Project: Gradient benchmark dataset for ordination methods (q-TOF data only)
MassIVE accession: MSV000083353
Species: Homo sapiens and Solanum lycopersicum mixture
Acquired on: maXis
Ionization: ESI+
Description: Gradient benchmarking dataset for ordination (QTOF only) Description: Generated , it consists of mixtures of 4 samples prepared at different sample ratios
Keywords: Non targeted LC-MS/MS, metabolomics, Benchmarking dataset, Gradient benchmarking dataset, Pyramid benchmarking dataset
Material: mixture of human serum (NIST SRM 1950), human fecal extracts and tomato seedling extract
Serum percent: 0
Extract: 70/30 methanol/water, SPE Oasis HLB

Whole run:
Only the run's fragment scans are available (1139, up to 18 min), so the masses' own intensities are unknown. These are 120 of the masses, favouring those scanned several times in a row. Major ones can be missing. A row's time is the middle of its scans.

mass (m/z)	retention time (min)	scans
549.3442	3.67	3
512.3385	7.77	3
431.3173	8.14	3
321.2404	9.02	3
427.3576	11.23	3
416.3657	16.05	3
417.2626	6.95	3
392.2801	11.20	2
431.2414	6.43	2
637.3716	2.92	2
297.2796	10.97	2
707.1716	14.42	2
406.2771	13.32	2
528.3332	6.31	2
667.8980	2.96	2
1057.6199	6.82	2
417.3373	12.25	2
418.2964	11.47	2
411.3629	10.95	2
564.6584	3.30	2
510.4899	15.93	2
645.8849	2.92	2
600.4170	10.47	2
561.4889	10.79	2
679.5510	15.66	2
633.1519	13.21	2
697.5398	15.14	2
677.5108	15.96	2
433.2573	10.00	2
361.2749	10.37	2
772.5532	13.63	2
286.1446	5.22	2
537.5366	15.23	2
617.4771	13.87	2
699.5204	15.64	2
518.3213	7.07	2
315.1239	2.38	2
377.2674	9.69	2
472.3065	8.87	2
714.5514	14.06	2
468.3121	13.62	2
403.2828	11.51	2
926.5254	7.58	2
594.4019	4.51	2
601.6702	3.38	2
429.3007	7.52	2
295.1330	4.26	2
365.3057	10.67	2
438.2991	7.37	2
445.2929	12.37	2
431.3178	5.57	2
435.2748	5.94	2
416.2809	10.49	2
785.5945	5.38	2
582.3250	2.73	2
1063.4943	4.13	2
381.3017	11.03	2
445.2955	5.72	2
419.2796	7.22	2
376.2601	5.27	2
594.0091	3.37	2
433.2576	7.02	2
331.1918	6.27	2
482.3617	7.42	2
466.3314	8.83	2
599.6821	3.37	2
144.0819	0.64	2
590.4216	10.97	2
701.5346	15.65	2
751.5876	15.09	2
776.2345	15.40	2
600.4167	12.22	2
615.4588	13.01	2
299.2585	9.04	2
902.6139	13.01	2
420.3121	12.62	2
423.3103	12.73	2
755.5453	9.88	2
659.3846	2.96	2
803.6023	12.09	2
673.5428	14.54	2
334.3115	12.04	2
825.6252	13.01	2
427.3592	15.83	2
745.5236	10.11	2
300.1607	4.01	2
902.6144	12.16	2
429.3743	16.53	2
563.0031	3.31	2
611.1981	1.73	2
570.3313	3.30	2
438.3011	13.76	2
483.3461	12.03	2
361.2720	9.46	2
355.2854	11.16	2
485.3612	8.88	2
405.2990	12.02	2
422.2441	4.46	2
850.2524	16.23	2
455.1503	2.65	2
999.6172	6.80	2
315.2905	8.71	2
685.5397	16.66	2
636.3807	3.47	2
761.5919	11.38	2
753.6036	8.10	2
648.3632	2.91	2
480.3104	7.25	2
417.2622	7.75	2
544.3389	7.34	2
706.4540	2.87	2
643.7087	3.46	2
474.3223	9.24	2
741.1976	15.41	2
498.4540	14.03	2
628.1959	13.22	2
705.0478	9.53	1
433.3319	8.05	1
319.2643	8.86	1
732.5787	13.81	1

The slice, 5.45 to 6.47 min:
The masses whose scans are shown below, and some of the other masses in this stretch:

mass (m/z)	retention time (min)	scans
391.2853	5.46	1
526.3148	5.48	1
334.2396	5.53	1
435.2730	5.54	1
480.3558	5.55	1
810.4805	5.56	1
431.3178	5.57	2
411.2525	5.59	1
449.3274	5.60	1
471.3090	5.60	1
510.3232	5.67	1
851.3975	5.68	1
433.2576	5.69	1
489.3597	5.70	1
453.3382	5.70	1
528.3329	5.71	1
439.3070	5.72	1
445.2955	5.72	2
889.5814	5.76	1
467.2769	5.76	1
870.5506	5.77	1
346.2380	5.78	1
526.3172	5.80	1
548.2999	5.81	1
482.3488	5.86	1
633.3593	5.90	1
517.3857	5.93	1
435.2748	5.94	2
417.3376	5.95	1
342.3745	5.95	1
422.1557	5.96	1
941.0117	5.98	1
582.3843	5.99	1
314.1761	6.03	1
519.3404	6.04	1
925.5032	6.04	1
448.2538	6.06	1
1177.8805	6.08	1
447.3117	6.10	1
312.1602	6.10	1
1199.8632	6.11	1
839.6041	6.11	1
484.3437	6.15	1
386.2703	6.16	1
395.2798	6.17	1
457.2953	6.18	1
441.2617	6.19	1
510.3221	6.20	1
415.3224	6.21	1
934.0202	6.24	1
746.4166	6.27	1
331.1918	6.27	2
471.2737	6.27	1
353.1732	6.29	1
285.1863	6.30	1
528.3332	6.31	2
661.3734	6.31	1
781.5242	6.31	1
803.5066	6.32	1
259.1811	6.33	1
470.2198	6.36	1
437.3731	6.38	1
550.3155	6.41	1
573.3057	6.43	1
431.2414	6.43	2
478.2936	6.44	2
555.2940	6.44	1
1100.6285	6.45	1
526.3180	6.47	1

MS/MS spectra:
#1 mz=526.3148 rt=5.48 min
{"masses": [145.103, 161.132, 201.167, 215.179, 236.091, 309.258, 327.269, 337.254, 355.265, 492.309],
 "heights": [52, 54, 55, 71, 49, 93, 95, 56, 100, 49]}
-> No confident match or formula.

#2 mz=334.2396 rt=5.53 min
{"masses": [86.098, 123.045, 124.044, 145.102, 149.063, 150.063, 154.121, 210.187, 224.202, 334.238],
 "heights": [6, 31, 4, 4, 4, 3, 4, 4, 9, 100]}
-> Ion formula C20H32NO3+; adduct and structure open. This scan alone may not settle the call.

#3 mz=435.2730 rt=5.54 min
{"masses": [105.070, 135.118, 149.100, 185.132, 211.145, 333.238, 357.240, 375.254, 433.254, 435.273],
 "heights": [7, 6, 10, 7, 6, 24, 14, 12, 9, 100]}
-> Assigned ions: 375.254 C23H35O4+, 357.240 C21H34NaO3+. Best ion formula, uncertain: C23H40NaO6+.

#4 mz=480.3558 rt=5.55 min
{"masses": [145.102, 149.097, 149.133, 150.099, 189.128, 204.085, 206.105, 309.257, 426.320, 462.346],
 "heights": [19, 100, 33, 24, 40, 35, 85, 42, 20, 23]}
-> Precursor loses H2O to 462.346. By mass alone: 149.133 C11H17+, 149.097 C10H13O+, 145.102 C11H13+.

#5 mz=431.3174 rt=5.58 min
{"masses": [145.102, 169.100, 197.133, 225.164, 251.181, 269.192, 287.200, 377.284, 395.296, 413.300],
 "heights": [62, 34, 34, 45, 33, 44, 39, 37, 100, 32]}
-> Peaks explained: 395.296 C27H39O2+, 145.102 C11H13+. Ion formula C27H43O4+; adduct and structure open. Class: Steroids and steroid derivatives.
Candidates, with the chance of each: CC(CCCC(C)C1CCC2C3C(O)CC4CC(O)C(O)CC4(C)C3CC(O)C12C)C(=O)O as [M+H-2H2O]+ 13%; CC1=C(CCC(C)CO)OC2CC3C4CCC5CC(O)CCC5(C)C4CC(=O)C3(C)C12 as [M+H]+ 5%; other 82%

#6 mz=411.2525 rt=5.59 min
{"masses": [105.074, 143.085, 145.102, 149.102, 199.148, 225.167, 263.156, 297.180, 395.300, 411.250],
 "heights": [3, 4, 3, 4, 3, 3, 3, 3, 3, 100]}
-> Best ion formula, uncertain: C24H36NaO4+. This scan alone may not settle the call.

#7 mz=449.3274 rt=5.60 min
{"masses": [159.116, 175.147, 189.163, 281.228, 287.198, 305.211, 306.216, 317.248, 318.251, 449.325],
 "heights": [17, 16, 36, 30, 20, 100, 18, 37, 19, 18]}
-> Fragment formulas: 317.248 C21H33O2+, 305.211 C19H29O3+, 189.163 C14H21+, 175.147 C13H19+. C27H45O5+; most likely C27H44O5 as [M+H]+. No structure assigned.
Candidates for C27H44O5 [M+H]+, with the chance of each: Digitogenin, CC1CCC2(OC1)OC1C(O)C3C4CCC5CC(O)C(O)CC5(C)C4CCC3(C)C1C2C 15%; Agigenin, CC1CCC2(OC1)OC1CC3C4CC(O)C5CC(O)C(O)CC5(C)C4CCC3(C)C1C2C 9%; CC1CCC2(OC1)OC1CC3C4CCC5C(O)C(O)C(O)CC5(C)C4CCC3(C)C1C2C 3%; other 73%

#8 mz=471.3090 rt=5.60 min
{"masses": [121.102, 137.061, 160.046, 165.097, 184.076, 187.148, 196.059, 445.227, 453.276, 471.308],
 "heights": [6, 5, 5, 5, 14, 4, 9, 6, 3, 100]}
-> Comes out with scan 7, and the two masses fit one molecule, C27H44O5, as [M+H]+ there and [M+Na]+ here. From this scan alone: By mass alone: 137.061 C8H9O2+, 121.102 C9H13+.

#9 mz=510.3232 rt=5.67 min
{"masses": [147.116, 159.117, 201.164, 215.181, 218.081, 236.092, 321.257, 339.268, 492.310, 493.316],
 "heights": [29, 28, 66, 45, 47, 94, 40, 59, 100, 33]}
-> Fragment formulas: 492.310 C31H42NO4+, 339.268 C24H35O+, 236.092 C12H14NO4+, 218.081 C12H12NO3+, 201.164 C15H21+, 159.117 C12H15+. Best ion formula, uncertain: C31H44NO5+.
Candidates for C31H45NO6 [M+H-H2O]+, with the chance of each: CC(CCC(=O)Nc1ccc(O)c(C(=O)O)c1)C1CCC2C3CCC4CC(O)CCC4(C)C3CC(O)C12C (in silico) 20%; other 80%

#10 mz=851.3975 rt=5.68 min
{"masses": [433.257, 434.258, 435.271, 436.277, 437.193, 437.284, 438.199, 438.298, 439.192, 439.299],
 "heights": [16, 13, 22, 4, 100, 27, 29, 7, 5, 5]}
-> Best ion formula, uncertain: C48H60NaO12+. This ion alone may not settle the call.

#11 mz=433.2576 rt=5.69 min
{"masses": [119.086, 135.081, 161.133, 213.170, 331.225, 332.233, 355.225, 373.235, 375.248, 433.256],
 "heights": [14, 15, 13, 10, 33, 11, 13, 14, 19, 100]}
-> Precursor loses C2H4O2 to 373.235. Peaks explained: 373.235 C21H34NaO4+, 355.225 C21H32NaO3+, 331.225 C19H32NaO3+, 161.133 C12H17+, 135.081 C9H11O+, 119.086 C9H11+. Best ion formula, uncertain: C23H38NaO6+.

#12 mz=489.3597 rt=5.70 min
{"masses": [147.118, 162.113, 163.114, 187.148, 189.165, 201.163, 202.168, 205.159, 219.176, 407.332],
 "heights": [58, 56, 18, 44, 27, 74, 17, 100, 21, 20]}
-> Fragment formulas: 205.159 C14H21O+, 201.163 C15H21+, 187.148 C14H19+, 147.118 C11H15+. Tentatively euscaphic acid, CC1CCC2(C(=O)O)CCC3(C)C(=CCC4C5(C)CC(O)C(O)C(C)(C)C5CCC43C)C2C1(C)O or a related isomer (C30H48O5, [M+H]+). Class: Prenol lipids.
Candidates for C30H48O5 [M+H]+, with the chance of each: euscaphic acid, CC1CCC2(C(=O)O)CCC3(C)C(=CCC4C5(C)CC(O)C(O)C(C)(C)C5CCC43C)C2C1(C)O 19%; CC1(C)CCC2(C(=O)O)CCC3(C)C(=CCC4C5(C)CC(O)C(O)C(C)(C)C5CCC43C)C2(O)C1 5%; CC1CCC2(C(=O)O)CCC3(C)C(=CCC4C5(C)CC(O)OCC(C)(C)C5CCC43C)C2C1(C)O 4%; CC1C(O)CC2(C(=O)O)CCC3(C)C(=CCC4C5(C)CC(O)C(O)C(C)(C)C5CCC43C)C2C1C 4%; other 68%

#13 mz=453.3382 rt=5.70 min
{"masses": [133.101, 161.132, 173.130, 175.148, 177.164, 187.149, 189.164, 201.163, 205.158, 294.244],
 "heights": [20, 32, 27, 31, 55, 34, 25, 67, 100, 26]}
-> Elutes with scan 12, and together they fit one molecule, C30H48O5, as [M+H]+ there and [M+H-2H2O]+ here. Going by this scan only: Peaks explained: 205.158 C14H21O+, 187.149 C14H19+, 177.164 C13H21+. Tentatively C=C(C)C1CCC2(C(=O)O)CCC3(C)C(CCC4C5(C)CCC(=O)C(C)(C)C5C(O)CC43C)C12 or a related isomer (C30H46O4, [M+H-H2O]+). Class: Prenol lipids.
Candidates, with the chance of each: C=C(C)C1CCC2(C(=O)O)CCC3(C)C(CCC4C5(C)CCC(=O)C(C)(C)C5C(O)CC43C)C12 as [M+H-H2O]+ 33%; CC(C)C1C2CC3(CCC4(C)C(=CCC5C6(C)CCC(=O)C(C)(C)C6CCC54C)C13)C(=O)O2 as [M+H]+ 4%; other 63%

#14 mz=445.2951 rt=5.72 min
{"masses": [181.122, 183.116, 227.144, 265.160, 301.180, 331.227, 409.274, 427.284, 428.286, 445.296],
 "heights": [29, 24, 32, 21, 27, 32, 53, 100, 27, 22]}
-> Assigned product ions: 427.284 C27H39O4+, 409.274 C27H37O3+, 331.227 C21H31O3+, 227.144 C16H19O+. Ion formula C27H41O5+; adduct and structure open.

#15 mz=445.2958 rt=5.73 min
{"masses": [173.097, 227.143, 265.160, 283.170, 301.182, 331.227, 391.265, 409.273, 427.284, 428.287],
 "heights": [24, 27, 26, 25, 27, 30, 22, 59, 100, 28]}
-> Precursor loses H2O to 427.284, 2 H2O to 409.273. Assigned product ions: 427.284 C27H39O4+, 409.273 C27H37O3+, 331.227 C21H31O3+, 227.143 C16H19O+. C27H41O5+; most likely C27H40O5 as [M+H]+. No structure assigned.
Candidates for C27H40O5 [M+H]+, with the chance of each: CC1CCC2(OC1)OC1CC3C4CCC5=CC(O)C(O)CC5(C)C4CC(=O)C3(C)C1C2C 19%; CC1CCC2(OC1)OC1CC3C4CCC5CC(O)(O)CCC5(C)C4=CC(=O)C3(C)C1C2C 5%; other 76%

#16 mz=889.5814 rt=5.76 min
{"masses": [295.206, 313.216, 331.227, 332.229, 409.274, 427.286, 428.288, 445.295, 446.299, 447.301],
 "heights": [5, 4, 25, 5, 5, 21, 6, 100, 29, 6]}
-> Elutes with scan 15, and the two masses fit one molecule, C27H40O5, as [M+H]+ there and [2M+H]+ here. The ion is then C54H81O10+.

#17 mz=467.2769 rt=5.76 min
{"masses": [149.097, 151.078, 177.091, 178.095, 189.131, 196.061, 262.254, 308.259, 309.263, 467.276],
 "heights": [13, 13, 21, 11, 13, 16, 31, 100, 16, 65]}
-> Appears at about the same time as scan 15, and together they fit one molecule, C27H40O5, as [M+H]+ there and [M+Na]+ here. So this ion is probably C27H40NaO5+.

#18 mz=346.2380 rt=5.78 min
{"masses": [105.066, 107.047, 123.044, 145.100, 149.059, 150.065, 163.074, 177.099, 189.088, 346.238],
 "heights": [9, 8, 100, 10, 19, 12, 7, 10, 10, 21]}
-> Best ion formula, uncertain: C21H32NO3+.

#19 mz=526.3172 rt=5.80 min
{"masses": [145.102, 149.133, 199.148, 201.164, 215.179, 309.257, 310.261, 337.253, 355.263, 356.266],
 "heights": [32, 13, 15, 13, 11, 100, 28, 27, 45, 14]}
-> By mass alone: 149.133 C11H17+, 145.102 C11H13+.

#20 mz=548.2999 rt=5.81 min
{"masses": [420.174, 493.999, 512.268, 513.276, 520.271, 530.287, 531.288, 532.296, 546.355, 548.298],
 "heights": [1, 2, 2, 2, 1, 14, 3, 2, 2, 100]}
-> Best ion formula, uncertain: C31H43NNaO6+.

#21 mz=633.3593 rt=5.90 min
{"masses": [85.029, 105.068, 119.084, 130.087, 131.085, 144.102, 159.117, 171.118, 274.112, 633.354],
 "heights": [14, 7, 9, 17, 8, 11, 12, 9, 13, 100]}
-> By mass alone: 171.118 C13H15+, 159.117 C12H15+, 131.085 C10H11+, 130.087 C6H12NO2+, 85.029 C4H5O2+.

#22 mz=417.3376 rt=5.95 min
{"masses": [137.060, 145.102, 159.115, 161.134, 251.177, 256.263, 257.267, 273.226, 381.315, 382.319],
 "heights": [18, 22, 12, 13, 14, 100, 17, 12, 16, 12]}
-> Precursor loses 2 H2O to 381.315. Assigned product ions: 381.315 C27H41O+, 161.134 C12H17+, 145.102 C11H13+, 137.060 C8H9O2+. C27H45O3+; most likely C27H44O3 as [M+H]+. No structure assigned. Much of the strong signal is not assigned to this ion.

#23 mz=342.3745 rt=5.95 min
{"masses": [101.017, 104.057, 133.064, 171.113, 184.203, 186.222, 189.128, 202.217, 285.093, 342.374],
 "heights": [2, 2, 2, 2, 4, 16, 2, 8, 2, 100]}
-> Fragments: 202.217 C12H28NO+, 186.222 C12H28N+. Best ion formula, uncertain: C22H48NO+.

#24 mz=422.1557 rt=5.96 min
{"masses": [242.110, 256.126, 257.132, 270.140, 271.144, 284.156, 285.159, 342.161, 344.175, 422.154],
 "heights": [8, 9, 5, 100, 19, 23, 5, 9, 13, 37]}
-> Fragment formulas: 284.156 C17H19FN3+, 270.140 C16H17FN3+. Tentatively CC(C)c1nc(N(C)S(C)(=O)=O)nc(-c2ccc(F)cc2)c1C=CC1OCCO1 or a related isomer (C20H24FN3O4S, [M+H]+).

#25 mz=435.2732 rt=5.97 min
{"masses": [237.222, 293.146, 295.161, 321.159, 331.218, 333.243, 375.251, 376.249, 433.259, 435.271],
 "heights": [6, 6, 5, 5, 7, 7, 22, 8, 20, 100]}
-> Precursor loses C2H4O2 to 375.251. Assigned product ions: 375.251 C21H36NaO4+, 333.243 C21H33O3+, 237.222 C16H29O+. Best ion formula, uncertain: C23H40NaO6+.

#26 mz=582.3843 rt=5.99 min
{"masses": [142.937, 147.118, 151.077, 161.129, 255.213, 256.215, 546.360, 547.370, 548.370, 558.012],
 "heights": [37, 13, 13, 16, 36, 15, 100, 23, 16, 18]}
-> Peaks explained: 546.360 C32H52NO4S+, 147.118 C11H15+. Best ion formula, uncertain: C32H56NO6S+.
Candidates for C32H55NO6S [M+H]+, with the chance of each: CCC1C(O)C2C3CCC(C(C)CCCOC(=O)NS(=O)(=O)C4CCCC4)C3(C)CCC2C2(C)CCC(O)CC12 5%; CC(CCC(=O)N(CCS(=O)(=O)O)C1CCCCC1)C1CCC2C3C(O)CC4CC(O)CCC4(C)C3CCC12C 4%; CCC1C(O)C2C3CCC(C(C)CCCC(=O)CS(=O)(=O)N4CCOCC4)C3(C)CCC2C2(C)CCC(O)CC12 3%; other 88%

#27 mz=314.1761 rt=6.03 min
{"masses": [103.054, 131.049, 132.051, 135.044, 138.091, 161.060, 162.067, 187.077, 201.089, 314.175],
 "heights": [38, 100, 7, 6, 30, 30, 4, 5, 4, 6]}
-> Peaks explained: 161.060 C10H9O2+, 138.091 C8H12NO+, 135.044 C8H7O2+, 131.049 C9H7O+, 103.054 C8H7+. Ion formula C19H24NO3+; adduct and structure open. Class: Benzodioxoles.

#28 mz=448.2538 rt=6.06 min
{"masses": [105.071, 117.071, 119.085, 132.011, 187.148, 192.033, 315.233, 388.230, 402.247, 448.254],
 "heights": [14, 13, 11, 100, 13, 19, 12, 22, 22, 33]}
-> Precursor loses CH2O2 to 402.247. By mass alone: 119.085 C9H11+.

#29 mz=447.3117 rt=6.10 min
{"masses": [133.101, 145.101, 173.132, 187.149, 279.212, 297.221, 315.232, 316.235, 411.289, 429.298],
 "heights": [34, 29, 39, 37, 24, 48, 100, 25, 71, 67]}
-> Fragments: 411.289 C27H39O3+, 315.232 C21H31O2+, 297.221 C21H29O+. C27H43O5+; most likely C27H42O5 as [M+H]+. No structure assigned. Class: Prenol lipids.
Candidates for C27H42O5 [M+H]+, with the chance of each: CC1CCC2(OC1)OC1CC3C4CCC5CC(O)C(O)CC5(C)C4CC(=O)C3(C)C1C2C 25%; CC1CCC2(OC1)OC1CC3C4CCC5CC(O)CCC5(C)C4CC(=O)C3(C)C1(O)C2C 12%; CC1CCC2(OC1)OC1(O)CC3C4CCC5CC(O)CCC5(C)C4CC(=O)C3(C)C1C2C 4%; other 59%

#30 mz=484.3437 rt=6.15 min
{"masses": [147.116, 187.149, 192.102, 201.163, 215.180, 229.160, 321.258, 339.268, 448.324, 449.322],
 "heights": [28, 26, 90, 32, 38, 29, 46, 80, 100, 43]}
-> Fragments: 448.324 C30H42NO2+, 339.268 C24H35O+, 321.258 C24H33+, 215.180 C16H23+, 201.163 C15H21+, 192.102 C11H14NO2+. C30H46NO4+; most likely C30H45NO4 as [M+H]+. No structure assigned. Class: Steroids and steroid derivatives.
Candidates for C30H45NO4 [M+H]+, with the chance of each: CC(CCC(=O)Nc1ccccc1O)C1CCC2C3CCC4CC(O)CCC4(C)C3CC(O)C12C (in silico) 13%; other 87%

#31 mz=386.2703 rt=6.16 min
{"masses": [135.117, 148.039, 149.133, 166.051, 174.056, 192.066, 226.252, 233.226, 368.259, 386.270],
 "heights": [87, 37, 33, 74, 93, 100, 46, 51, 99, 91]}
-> Precursor loses H2O to 368.259. By mass alone: 149.133 C11H17+, 135.117 C10H15+.

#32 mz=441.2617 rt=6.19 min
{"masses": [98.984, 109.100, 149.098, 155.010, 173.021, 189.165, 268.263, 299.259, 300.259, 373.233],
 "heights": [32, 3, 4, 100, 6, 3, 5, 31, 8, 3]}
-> Best ion formula, uncertain: C20H42O8P+. This scan alone may not settle the call.
Candidates for C20H41O8P [M+H]+, with the chance of each: CCCCCCCCCCCCCC(=O)OCC(O)COP(=O)(O)OCC(C)O 14%; CCCCCCCCCCCCCCCC(=O)OC(COCO)COP(=O)(O)O 8%; [(2R)-2-hydroperoxy-3-phosphonooxypropyl] heptadecanoate, CCCCCCCCCCCCCCCCC(=O)OCC(COP(=O)(O)O)OO 8%; other 70%

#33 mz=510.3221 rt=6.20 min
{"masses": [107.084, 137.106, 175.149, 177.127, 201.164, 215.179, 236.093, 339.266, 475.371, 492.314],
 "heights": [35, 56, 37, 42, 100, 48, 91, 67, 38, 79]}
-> Best ion formula, uncertain: C31H44NO5+. This scan alone may not settle the call.

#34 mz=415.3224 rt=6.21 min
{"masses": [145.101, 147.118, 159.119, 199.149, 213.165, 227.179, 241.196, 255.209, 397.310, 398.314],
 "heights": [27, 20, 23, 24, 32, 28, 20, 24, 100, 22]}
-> C27H46O5, seen as [M+H-2H2O]+. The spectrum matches trihydroxycholestanoic acid, CC(CCCC(C)C1CCC2C3C(O)CC4CC(O)CCC4(C)C3CC(O)C12C)C(=O)O (MSI level 2). (Lipids and lipid-like molecules / Steroids and steroid derivatives)

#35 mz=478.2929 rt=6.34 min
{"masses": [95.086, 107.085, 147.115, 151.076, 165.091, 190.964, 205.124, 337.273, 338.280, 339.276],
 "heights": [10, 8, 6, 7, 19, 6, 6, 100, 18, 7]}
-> Lipid: LPE 18:2 (C23H44NO7P, [M+H]+). Double-bond position and branching are not determined.

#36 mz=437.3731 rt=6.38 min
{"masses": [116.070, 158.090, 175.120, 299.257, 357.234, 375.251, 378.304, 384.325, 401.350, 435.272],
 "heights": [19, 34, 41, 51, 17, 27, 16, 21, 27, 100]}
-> Precursor loses 2 H2O to 401.350.

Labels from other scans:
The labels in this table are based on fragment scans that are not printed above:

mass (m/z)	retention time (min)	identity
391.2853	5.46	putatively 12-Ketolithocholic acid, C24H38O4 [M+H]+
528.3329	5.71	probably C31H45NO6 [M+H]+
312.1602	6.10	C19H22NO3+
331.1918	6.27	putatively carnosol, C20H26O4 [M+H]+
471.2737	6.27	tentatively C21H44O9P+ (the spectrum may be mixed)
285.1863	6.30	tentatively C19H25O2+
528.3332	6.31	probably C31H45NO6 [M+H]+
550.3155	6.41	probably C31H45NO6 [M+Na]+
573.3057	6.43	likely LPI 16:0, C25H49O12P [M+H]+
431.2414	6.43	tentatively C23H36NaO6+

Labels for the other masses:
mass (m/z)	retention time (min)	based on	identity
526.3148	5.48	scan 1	unknown
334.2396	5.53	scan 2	probably C20H32NO3+
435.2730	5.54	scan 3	tentatively C23H40NaO6+
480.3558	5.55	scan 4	unknown
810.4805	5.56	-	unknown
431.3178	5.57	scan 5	C27H43O4+
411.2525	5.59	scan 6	tentatively C24H36NaO4+
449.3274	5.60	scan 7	probably C27H44O5 [M+H]+
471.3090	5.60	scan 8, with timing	probably [M+Na]+ of the molecule that gives 449.3274 (C27H44O5)
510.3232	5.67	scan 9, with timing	probably [M+H-H2O]+ of the molecule that gives 528.3329 (C31H45NO6)
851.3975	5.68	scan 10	tentatively C48H60NaO12+
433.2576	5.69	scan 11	tentatively C23H38NaO6+
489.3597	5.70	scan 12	tentatively euscaphic acid or an isomer, C30H48O5 [M+H]+
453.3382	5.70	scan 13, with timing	tentatively C=C(C)C1CCC2(C(=O)O)CCC3(C)C(CCC4C5(C)CCC(=O)C(C)(C)C5C(O)CC43C)C12 or an isomer, C30H46O4 [M+H-H2O]+, though it may just be [M+H-2H2O]+ of the molecule that gives 489.3597 (tentatively euscaphic acid or an isomer)
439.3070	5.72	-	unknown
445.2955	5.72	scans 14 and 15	probably C27H40O5 [M+H]+
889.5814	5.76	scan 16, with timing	probably [2M+H]+ of the molecule that gives 445.2955 (C27H40O5)
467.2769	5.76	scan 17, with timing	probably [M+Na]+ of the molecule that gives 445.2955 (C27H40O5)
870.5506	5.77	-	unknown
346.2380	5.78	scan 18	tentatively C21H32NO3+
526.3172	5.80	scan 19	unknown
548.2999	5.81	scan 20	tentatively C31H43NNaO6+
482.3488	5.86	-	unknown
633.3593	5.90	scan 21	unknown
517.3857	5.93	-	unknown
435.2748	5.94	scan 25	tentatively C23H40NaO6+
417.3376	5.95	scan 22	probably C27H44O3 [M+H]+ (the spectrum may be mixed)
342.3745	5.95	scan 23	tentatively C22H48NO+
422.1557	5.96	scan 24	tentatively CC(C)c1nc(N(C)S(C)(=O)=O)nc(-c2ccc(F)cc2)c1C=CC1OCCO1 or an isomer, C20H24FN3O4S [M+H]+
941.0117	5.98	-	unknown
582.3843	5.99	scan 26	tentatively C32H56NO6S+
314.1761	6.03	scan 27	C19H24NO3+
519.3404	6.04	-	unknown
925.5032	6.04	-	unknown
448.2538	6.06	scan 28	unknown
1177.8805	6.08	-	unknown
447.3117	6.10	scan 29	probably C27H42O5 [M+H]+
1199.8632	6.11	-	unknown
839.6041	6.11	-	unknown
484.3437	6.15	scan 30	probably C30H45NO4 [M+H]+
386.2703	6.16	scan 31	unknown
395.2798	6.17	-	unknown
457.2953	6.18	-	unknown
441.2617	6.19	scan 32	tentatively C20H42O8P+
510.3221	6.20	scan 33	tentatively C31H44NO5+
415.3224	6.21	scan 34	putatively trihydroxycholestanoic acid, C27H46O5 [M+H-2H2O]+
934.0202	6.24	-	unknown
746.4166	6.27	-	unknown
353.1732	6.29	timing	probably [M+Na]+ of the molecule that gives 331.1918 (putatively carnosol)
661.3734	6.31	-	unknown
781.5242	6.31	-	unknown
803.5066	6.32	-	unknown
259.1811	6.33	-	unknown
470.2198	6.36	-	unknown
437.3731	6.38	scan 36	unknown
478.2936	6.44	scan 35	LPE 18:2, C23H44NO7P [M+H]+
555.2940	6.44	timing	probably [M+H-H2O]+ of the molecule that gives 573.3057 (likely LPI 16:0)
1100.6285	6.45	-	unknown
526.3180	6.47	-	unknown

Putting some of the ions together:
- At 5.60 min, 2 masses probably come from one molecule, C27H44O5: 449.3274 [M+H]+ and 471.3090 [M+Na]+.
- At 5.71 min, 2 masses probably come from one molecule, C31H45NO6: 528.3329 [M+H]+ and 510.3232 [M+H-H2O]+.
- At 5.72 min, 3 masses probably come from one molecule, C27H40O5: 445.2955 [M+H]+, 467.2769 [M+Na]+ and 889.5814 [2M+H]+.
- At 6.27 min, 2 masses probably come from one molecule, putatively carnosol (C20H26O4): 331.1918 [M+H]+ and 353.1732 [M+Na]+.
- At 6.43 min, 2 masses probably come from one molecule, likely LPI 16:0 (C25H49O12P): 573.3057 [M+H]+ and 555.2940 [M+H-H2O]+.